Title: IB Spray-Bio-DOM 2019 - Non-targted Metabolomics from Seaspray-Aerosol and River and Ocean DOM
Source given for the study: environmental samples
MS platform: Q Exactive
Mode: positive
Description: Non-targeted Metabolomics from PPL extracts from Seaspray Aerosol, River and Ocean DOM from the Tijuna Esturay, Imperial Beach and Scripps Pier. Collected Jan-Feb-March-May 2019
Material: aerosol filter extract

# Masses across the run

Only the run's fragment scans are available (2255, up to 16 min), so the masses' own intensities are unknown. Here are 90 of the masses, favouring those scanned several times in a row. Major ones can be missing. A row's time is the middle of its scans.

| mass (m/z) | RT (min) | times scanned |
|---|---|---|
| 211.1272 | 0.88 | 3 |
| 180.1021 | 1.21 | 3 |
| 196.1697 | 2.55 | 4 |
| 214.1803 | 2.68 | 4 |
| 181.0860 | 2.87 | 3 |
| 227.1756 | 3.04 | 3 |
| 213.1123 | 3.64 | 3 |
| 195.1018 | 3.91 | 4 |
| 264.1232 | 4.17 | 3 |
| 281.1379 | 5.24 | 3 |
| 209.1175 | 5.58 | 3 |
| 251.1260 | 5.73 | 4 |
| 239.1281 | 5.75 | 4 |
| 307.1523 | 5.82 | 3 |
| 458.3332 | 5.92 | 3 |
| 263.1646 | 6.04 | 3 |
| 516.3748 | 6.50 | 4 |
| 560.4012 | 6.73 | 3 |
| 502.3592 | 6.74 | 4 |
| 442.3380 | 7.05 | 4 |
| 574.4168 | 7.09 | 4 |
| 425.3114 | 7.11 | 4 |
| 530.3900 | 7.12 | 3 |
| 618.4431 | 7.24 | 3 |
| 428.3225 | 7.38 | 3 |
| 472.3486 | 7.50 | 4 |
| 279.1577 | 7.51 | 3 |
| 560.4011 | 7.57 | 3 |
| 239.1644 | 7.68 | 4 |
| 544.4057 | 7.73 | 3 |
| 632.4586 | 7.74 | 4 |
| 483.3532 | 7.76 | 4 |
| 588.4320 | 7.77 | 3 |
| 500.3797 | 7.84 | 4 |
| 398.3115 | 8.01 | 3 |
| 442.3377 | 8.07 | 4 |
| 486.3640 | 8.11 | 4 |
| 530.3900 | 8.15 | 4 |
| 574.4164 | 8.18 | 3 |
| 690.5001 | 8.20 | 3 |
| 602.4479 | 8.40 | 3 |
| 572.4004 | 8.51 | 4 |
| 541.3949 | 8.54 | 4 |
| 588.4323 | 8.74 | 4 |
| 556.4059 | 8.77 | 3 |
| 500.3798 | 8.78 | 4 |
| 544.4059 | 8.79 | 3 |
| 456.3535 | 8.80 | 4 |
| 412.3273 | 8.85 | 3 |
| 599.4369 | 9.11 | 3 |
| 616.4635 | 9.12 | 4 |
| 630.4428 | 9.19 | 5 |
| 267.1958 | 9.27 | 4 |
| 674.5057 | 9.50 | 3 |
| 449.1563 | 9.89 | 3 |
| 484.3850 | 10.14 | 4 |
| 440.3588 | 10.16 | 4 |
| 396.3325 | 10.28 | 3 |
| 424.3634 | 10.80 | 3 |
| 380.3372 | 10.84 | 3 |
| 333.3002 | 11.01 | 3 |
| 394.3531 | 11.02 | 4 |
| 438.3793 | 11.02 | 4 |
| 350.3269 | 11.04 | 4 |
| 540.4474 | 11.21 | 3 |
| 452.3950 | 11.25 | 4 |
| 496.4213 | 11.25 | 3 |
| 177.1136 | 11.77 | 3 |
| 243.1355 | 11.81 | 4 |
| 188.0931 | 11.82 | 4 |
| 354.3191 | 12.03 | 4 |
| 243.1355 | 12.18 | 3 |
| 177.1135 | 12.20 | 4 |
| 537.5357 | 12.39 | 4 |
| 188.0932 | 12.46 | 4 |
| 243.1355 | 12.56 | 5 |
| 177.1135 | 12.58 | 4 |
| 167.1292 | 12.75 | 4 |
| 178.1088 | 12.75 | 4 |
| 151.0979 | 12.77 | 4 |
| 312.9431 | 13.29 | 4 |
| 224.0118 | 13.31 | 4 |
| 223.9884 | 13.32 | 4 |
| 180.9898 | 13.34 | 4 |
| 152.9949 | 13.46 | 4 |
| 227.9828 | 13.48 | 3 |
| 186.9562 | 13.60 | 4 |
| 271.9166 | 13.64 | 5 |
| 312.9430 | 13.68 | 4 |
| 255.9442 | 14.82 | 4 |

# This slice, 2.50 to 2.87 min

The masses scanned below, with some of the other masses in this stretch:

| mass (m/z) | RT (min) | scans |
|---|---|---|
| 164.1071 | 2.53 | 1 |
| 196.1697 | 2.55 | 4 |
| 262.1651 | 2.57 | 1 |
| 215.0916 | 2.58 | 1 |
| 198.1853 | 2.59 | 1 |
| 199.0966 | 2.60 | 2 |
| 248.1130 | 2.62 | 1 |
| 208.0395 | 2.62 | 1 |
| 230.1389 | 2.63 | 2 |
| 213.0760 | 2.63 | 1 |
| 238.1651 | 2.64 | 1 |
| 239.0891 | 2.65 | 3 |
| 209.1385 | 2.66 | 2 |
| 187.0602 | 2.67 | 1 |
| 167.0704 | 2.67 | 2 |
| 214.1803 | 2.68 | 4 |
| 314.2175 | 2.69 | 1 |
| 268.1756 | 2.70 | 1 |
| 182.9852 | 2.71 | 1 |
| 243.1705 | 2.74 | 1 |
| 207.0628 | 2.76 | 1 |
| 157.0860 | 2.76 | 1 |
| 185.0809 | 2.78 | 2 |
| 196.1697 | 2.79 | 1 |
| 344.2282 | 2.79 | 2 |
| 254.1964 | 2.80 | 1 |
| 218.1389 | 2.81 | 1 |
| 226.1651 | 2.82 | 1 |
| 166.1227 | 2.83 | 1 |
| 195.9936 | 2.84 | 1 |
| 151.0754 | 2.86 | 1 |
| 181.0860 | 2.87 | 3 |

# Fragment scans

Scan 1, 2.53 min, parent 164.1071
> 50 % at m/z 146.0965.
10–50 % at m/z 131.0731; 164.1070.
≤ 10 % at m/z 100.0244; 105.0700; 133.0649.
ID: Likely Methcathinone, CNC(C)C(=O)c1ccccc1 (C10H13NO, [M+H]+). (p = 0.72).
Ranked candidates for C10H13NO [M+H]+: Methcathinone, CNC(C)C(=O)c1ccccc1 72%; none of these 28%
Fragment ions: 105.0700: C8H9+ loss of C2H5NO; 131.0731: C9H9N+•; 133.0649: C9H9O+ loss of CH5N; 146.0965: C10H12N+ loss of H2O; 164.1070: C10H14NO+ (precursor)

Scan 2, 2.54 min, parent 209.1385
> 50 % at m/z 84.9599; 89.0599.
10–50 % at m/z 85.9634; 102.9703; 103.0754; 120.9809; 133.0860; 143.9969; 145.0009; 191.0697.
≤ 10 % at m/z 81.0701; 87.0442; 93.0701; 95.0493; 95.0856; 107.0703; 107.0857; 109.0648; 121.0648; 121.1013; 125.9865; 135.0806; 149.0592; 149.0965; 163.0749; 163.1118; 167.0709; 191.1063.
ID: Ion formula C9H21O5+; adduct and structure open. A better scan would help confirm this.

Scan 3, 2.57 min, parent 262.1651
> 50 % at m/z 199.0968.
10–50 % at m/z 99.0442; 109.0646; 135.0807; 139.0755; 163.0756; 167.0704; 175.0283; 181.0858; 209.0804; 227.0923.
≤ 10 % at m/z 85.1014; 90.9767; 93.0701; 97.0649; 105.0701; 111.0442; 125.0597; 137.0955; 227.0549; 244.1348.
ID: Best ion formula, uncertain: C12H24NO5+. (p = 0.68).
Fragment ions: 85.1014: C6H13+; 93.0701: C7H9+; 97.0649: C6H9O+; 99.0442: C5H7O2+; 105.0701: C8H9+; 109.0646: C7H9O+; 111.0442: C6H7O2+; 125.0597: C7H9O2+; 135.0807: C9H11O+; 137.0955: C9H13O+; 139.0755: C8H11O2+; 163.0756: C10H11O2+; 167.0704: C9H11O3+; 181.0858: C10H13O3+; 199.0968: C10H15O4+

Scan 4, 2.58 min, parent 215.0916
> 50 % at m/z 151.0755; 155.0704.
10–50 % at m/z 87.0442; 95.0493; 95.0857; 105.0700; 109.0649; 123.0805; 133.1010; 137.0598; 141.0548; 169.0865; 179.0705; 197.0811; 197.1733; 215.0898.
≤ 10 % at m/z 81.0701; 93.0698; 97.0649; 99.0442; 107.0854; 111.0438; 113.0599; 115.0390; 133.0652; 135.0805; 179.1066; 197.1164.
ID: Ion formula C10H15O5+; adduct and structure open. (p = 1.00).
Fragment ions: 81.0701: C6H9+; 87.0442: C4H7O2+; 93.0698: C7H9+; 95.0493: C6H7O+; 95.0857: C7H11+; 97.0649: C6H9O+; 99.0442: C5H7O2+; 105.0700: C8H9+; 107.0854: C8H11+; 109.0649: C7H9O+; 111.0438: C6H7O2+; 113.0599: C6H9O2+; 115.0390: C5H7O3+; 123.0805: C8H11O+ loss of C2H4O4; 133.0652: C9H9O+; 135.0805: C9H11O+ loss of CH4O4; 137.0598: C8H9O2+ loss of C2H6O3; 141.0548: C7H9O3+ loss of C3H6O2; 151.0755: C9H11O2+ loss of CH2O2 + H2O; 155.0704: C8H11O3+ loss of C2H4O2; 169.0865: C9H13O3+ loss of CH2O2; 179.0705: C10H11O3+ loss of 2 H2O; 197.0811: C10H13O4+ loss of H2O; 215.0898: C10H15O5+ (precursor)

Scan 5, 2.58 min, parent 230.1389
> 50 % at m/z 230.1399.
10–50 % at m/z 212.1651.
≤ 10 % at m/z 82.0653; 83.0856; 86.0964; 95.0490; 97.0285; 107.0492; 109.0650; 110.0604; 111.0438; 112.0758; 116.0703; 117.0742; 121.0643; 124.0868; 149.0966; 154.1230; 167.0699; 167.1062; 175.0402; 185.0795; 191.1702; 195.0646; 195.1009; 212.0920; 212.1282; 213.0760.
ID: Best ion formula, uncertain: C11H20NO4+. (p = 0.81).
Fragment ions: 82.0653: C5H8N+; 83.0856: C6H11+; 86.0964: C5H12N+; 95.0490: C6H7O+; 97.0285: C5H5O2+; 107.0492: C7H7O+; 109.0650: C7H9O+; 110.0604: C6H8NO+; 111.0438: C6H7O2+; 112.0758: C6H10NO+; 116.0703: C5H10NO2+; 121.0643: C8H9O+; 149.0966: C10H13O+; 154.1230: C9H16NO+ loss of C2H4O3; 167.0699: C9H11O3+; 167.1062: C10H15O2+ loss of CH5NO2; 195.1009: C11H15O3+ loss of H2O + NH3; 212.1282: C11H18NO3+ loss of H2O; 230.1399: C11H20NO4+ (precursor)

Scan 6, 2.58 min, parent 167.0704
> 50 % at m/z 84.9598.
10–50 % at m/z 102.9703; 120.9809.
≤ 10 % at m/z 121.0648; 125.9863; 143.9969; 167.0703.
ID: Ion formula C9H11O3+; adduct and structure open. A better scan would help confirm this. Some main peaks are unassigned, so the spectrum may be mixed.

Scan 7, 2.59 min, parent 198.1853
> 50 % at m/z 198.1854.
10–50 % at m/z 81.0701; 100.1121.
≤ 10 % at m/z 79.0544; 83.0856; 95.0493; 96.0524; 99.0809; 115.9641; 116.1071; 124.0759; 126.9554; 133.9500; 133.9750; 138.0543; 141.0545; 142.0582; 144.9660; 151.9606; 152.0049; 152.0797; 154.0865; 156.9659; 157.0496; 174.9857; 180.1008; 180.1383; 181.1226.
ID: C12H24NO+; most likely C12H23NO as [M+H]+. No structure assigned. (p = 0.79).
Fragment ions: 79.0544: C6H7+; 81.0701: C6H9+; 83.0856: C6H11+; 95.0493: C6H7O+; 99.0809: C6H11O+ loss of C6H13N; 100.1121: C6H14N+ loss of C6H10O; 116.1071: C6H14NO+ loss of C6H10; 198.1854: C12H24NO+ (precursor)

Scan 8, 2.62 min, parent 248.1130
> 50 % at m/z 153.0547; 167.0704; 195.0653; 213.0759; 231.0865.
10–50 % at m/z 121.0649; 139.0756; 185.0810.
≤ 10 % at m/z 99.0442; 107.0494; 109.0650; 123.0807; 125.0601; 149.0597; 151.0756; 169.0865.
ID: C10H18NO6+; most likely C10H14O6 as [M+NH4]+. No structure assigned. (p = 0.97).
Fragment ions: 99.0442: C5H7O2+; 107.0494: C7H7O+; 121.0649: C8H9O+; 123.0807: C8H11O+; 139.0756: C8H11O2+; 149.0597: C9H9O2+; 151.0756: C9H11O2+; 153.0547: C8H9O3+; 167.0704: C9H11O3+; 169.0865: C9H13O3+ loss of CH5NO3; 185.0810: C9H13O4+ loss of CH5NO2; 195.0653: C10H11O4+ loss of 2 H2O + NH3; 213.0759: C10H13O5+ loss of H2O + NH3; 231.0865: C10H15O6+ loss of NH3

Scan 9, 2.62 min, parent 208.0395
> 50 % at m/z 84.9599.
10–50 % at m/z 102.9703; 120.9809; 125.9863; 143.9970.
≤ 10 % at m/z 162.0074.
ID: Reads as calcium adduct ion (CaC7H10N3O2+). (p = 0.80)

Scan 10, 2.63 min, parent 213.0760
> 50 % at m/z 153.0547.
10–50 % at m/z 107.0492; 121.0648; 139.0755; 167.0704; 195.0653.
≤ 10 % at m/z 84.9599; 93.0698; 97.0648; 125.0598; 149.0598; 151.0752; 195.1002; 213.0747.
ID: Appears at about the same time as scan 8, and together they fit one molecule, C10H14O6, as [M+NH4]+ there and [M+H-H2O]+ here. That would make the ion C10H13O5+.
Fragment ions: 93.0698: C7H9+; 107.0492: C7H7O+; 121.0648: C8H9O+ loss of C2H4O4; 125.0598: C7H9O2+ loss of C3H4O3; 139.0755: C8H11O2+ loss of C2H2O3; 149.0598: C9H9O2+ loss of CH2O2 + H2O; 151.0752: C9H11O2+ loss of CH2O3; 153.0547: C8H9O3+ loss of C2H4O2; 167.0704: C9H11O3+ loss of CH2O2; 195.0653: C10H11O4+ loss of H2O; 213.0747: C10H13O5+ (precursor)

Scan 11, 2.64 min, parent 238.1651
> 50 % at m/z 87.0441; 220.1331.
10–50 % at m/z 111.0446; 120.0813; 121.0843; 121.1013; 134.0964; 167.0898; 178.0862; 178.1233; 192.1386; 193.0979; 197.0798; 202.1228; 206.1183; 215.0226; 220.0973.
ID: Best ion formula, uncertain: C10H24NO5+. A better scan would help confirm this.

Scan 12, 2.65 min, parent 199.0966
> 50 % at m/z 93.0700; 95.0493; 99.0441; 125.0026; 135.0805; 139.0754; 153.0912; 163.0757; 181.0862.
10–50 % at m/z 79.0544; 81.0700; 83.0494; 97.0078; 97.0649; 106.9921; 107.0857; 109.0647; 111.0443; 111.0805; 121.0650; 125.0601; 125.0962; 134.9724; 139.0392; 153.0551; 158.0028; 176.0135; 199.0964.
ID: C10H15O4+; most likely C10H14O4 as [M+H]+. No structure assigned. (p = 0.87).
Fragment ions: 79.0544: C6H7+; 81.0700: C6H9+; 83.0494: C5H7O+; 93.0700: C7H9+; 95.0493: C6H7O+; 97.0649: C6H9O+; 99.0441: C5H7O2+; 107.0857: C8H11+ loss of C2H4O4; 109.0647: C7H9O+ loss of C3H6O3; 111.0443: C6H7O2+ loss of C4H8O2; 111.0805: C7H11O+ loss of C3H4O3; 121.0650: C8H9O+ loss of C2H6O3; 125.0601: C7H9O2+ loss of C3H6O2; 125.0962: C8H13O+ loss of C2H2O3; 135.0805: C9H11O+ loss of CH2O2 + H2O; 139.0392: C7H7O3+ loss of C3H8O; 139.0754: C8H11O2+ loss of C2H4O2; 153.0551: C8H9O3+ loss of C2H6O; 153.0912: C9H13O2+ loss of CH2O2; 163.0757: C10H11O2+ loss of 2 H2O; 181.0862: C10H13O3+ loss of H2O; 199.0964: C10H15O4+ (precursor)

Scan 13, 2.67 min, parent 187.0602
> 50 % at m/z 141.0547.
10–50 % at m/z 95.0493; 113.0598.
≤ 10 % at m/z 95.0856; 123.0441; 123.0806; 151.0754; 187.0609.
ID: Ion formula C8H11O5+; adduct and structure open. (p = 0.99).
Fragment ions: 95.0493: C6H7O+ loss of C2H4O4; 113.0598: C6H9O2+ loss of C2H2O3; 141.0547: C7H9O3+ loss of CH2O2; 187.0609: C8H11O5+ (precursor)

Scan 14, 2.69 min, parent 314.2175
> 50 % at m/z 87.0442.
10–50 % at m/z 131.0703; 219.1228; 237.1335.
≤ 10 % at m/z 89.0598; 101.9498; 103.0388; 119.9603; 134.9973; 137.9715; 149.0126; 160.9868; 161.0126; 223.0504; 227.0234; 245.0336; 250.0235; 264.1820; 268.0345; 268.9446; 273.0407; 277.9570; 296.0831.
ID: Best ion formula, uncertain: C13H32NO7+. This ion alone may not settle the call. (p = 0.85).
Fragment ions: 87.0442: C4H7O2+; 89.0598: C4H9O2+; 131.0703: C6H11O3+; 219.1228: C10H19O5+; 237.1335: C10H21O6+

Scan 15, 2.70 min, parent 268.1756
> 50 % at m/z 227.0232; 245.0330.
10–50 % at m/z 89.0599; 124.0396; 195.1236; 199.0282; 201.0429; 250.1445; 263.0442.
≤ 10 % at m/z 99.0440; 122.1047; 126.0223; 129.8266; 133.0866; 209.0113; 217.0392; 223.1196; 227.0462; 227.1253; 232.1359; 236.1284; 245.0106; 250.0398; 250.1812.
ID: Ion formula C11H26NO6+; adduct and structure open. A better scan would help confirm this. Some main peaks are unassigned, so the spectrum may be mixed.

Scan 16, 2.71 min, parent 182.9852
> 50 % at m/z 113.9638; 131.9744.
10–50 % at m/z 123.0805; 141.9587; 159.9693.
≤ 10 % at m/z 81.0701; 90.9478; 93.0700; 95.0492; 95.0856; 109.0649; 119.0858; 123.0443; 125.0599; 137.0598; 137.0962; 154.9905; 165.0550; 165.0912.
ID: Reads as iron adduct ion (FeC5H7N2O2+). A better scan would help confirm this. (p = 0.92)

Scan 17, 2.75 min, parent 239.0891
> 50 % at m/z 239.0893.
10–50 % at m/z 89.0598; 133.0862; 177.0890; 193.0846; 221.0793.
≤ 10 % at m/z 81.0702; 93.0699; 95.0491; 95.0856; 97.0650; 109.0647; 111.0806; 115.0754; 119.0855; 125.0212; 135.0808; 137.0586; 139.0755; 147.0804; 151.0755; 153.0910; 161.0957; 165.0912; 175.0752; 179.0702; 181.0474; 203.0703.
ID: C10H16NaO5+; most likely C10H16O5 as [M+Na]+. No structure assigned. A better scan would help confirm this. (p = 0.87).
Fragment ions: 81.0702: C6H9+; 89.0598: C4H9O2+; 93.0699: C7H9+; 95.0491: C6H7O+; 95.0856: C7H11+; 97.0650: C6H9O+; 109.0647: C7H9O+; 111.0806: C7H11O+; 115.0754: C6H11O2+; 119.0855: C9H11+; 125.0212: C4H6NaO3+; 133.0862: C6H13O3+; 135.0808: C9H11O+; 139.0755: C8H11O2+; 147.0804: C10H11O+; 151.0755: C9H11O2+; 153.0910: C9H13O2+ loss of CH3NaO3; 165.0912: C10H13O2+; 177.0890: C9H14NaO2+ loss of CH2O3; 179.0702: C10H11O3+; 181.0474: C7H10NaO4+ loss of C3H6O; 193.0846: C9H14NaO3+ loss of CH2O2; 221.0793: C10H14NaO4+ loss of H2O; 239.0893: C10H16NaO5+ (precursor)

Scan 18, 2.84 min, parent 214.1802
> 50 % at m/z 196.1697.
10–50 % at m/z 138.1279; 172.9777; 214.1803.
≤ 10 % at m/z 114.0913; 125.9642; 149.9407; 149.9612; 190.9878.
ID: C12H24NO2+; most likely C12H23NO2 as [M+H]+. No structure assigned. (p = 0.95).
Fragment ions: 114.0913: C6H12NO+; 138.1279: C9H16N+ loss of C3H8O2; 196.1697: C12H22NO+ loss of H2O; 214.1803: C12H24NO2+ (precursor)

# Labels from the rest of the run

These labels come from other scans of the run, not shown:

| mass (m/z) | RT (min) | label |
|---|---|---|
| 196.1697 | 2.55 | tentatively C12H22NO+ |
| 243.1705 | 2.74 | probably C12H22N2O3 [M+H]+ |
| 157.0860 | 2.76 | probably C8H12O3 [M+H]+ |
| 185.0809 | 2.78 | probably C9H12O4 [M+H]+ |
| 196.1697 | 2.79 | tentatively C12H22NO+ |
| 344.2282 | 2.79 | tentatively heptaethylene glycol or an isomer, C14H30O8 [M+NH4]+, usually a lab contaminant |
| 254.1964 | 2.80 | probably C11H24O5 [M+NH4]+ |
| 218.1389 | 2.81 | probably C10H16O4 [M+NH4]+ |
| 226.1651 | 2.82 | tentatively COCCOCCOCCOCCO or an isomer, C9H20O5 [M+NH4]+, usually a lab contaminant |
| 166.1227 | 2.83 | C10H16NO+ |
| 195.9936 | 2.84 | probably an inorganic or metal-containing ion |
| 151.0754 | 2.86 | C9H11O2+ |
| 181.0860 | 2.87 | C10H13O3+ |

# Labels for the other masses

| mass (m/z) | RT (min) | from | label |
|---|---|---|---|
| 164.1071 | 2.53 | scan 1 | likely Methcathinone, C10H13NO [M+H]+ |
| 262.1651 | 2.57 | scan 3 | tentatively C12H24NO5+ |
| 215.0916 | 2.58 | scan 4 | C10H15O5+ |
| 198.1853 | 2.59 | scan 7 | probably C12H23NO [M+H]+ |
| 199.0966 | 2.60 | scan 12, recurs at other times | probably C10H14O4 [M+H]+ (perhaps background, or a peak's tail) |
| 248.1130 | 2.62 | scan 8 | probably C10H14O6 [M+NH4]+ |
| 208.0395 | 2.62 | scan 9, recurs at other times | probably a calcium adduct ion (perhaps background, or a peak's tail) |
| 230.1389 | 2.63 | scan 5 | tentatively C11H20NO4+ |
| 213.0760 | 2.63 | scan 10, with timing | probably [M+H-H2O]+ of the molecule that gives 248.1130 (C10H14O6) |
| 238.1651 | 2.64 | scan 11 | tentatively C10H24NO5+ |
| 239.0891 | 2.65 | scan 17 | probably C10H16O5 [M+Na]+ |
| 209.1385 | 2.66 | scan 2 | probably C9H21O5+ |
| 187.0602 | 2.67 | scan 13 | C8H11O5+ |
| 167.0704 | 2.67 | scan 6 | probably C9H11O3+ (the spectrum may be mixed) |
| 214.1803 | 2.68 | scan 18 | probably C12H23NO2 [M+H]+ |
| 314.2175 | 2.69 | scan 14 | tentatively C13H32NO7+ |
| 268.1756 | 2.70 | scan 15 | probably C11H26NO6+ (the spectrum may be mixed) |
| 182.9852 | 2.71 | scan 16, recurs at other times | probably an iron adduct ion (perhaps background, or a peak's tail) |
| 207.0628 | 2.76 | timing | probably [M+Na]+ of the molecule that gives 185.0809 (C9H12O4) |

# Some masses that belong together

- At 2.62 min, 2 masses probably come from one molecule, C10H14O6: 248.1130 [M+NH4]+ and 213.0760 [M+H-H2O]+.
- At 2.78 min, 2 masses probably come from one molecule, C9H12O4: 185.0809 [M+H]+ and 207.0628 [M+Na]+.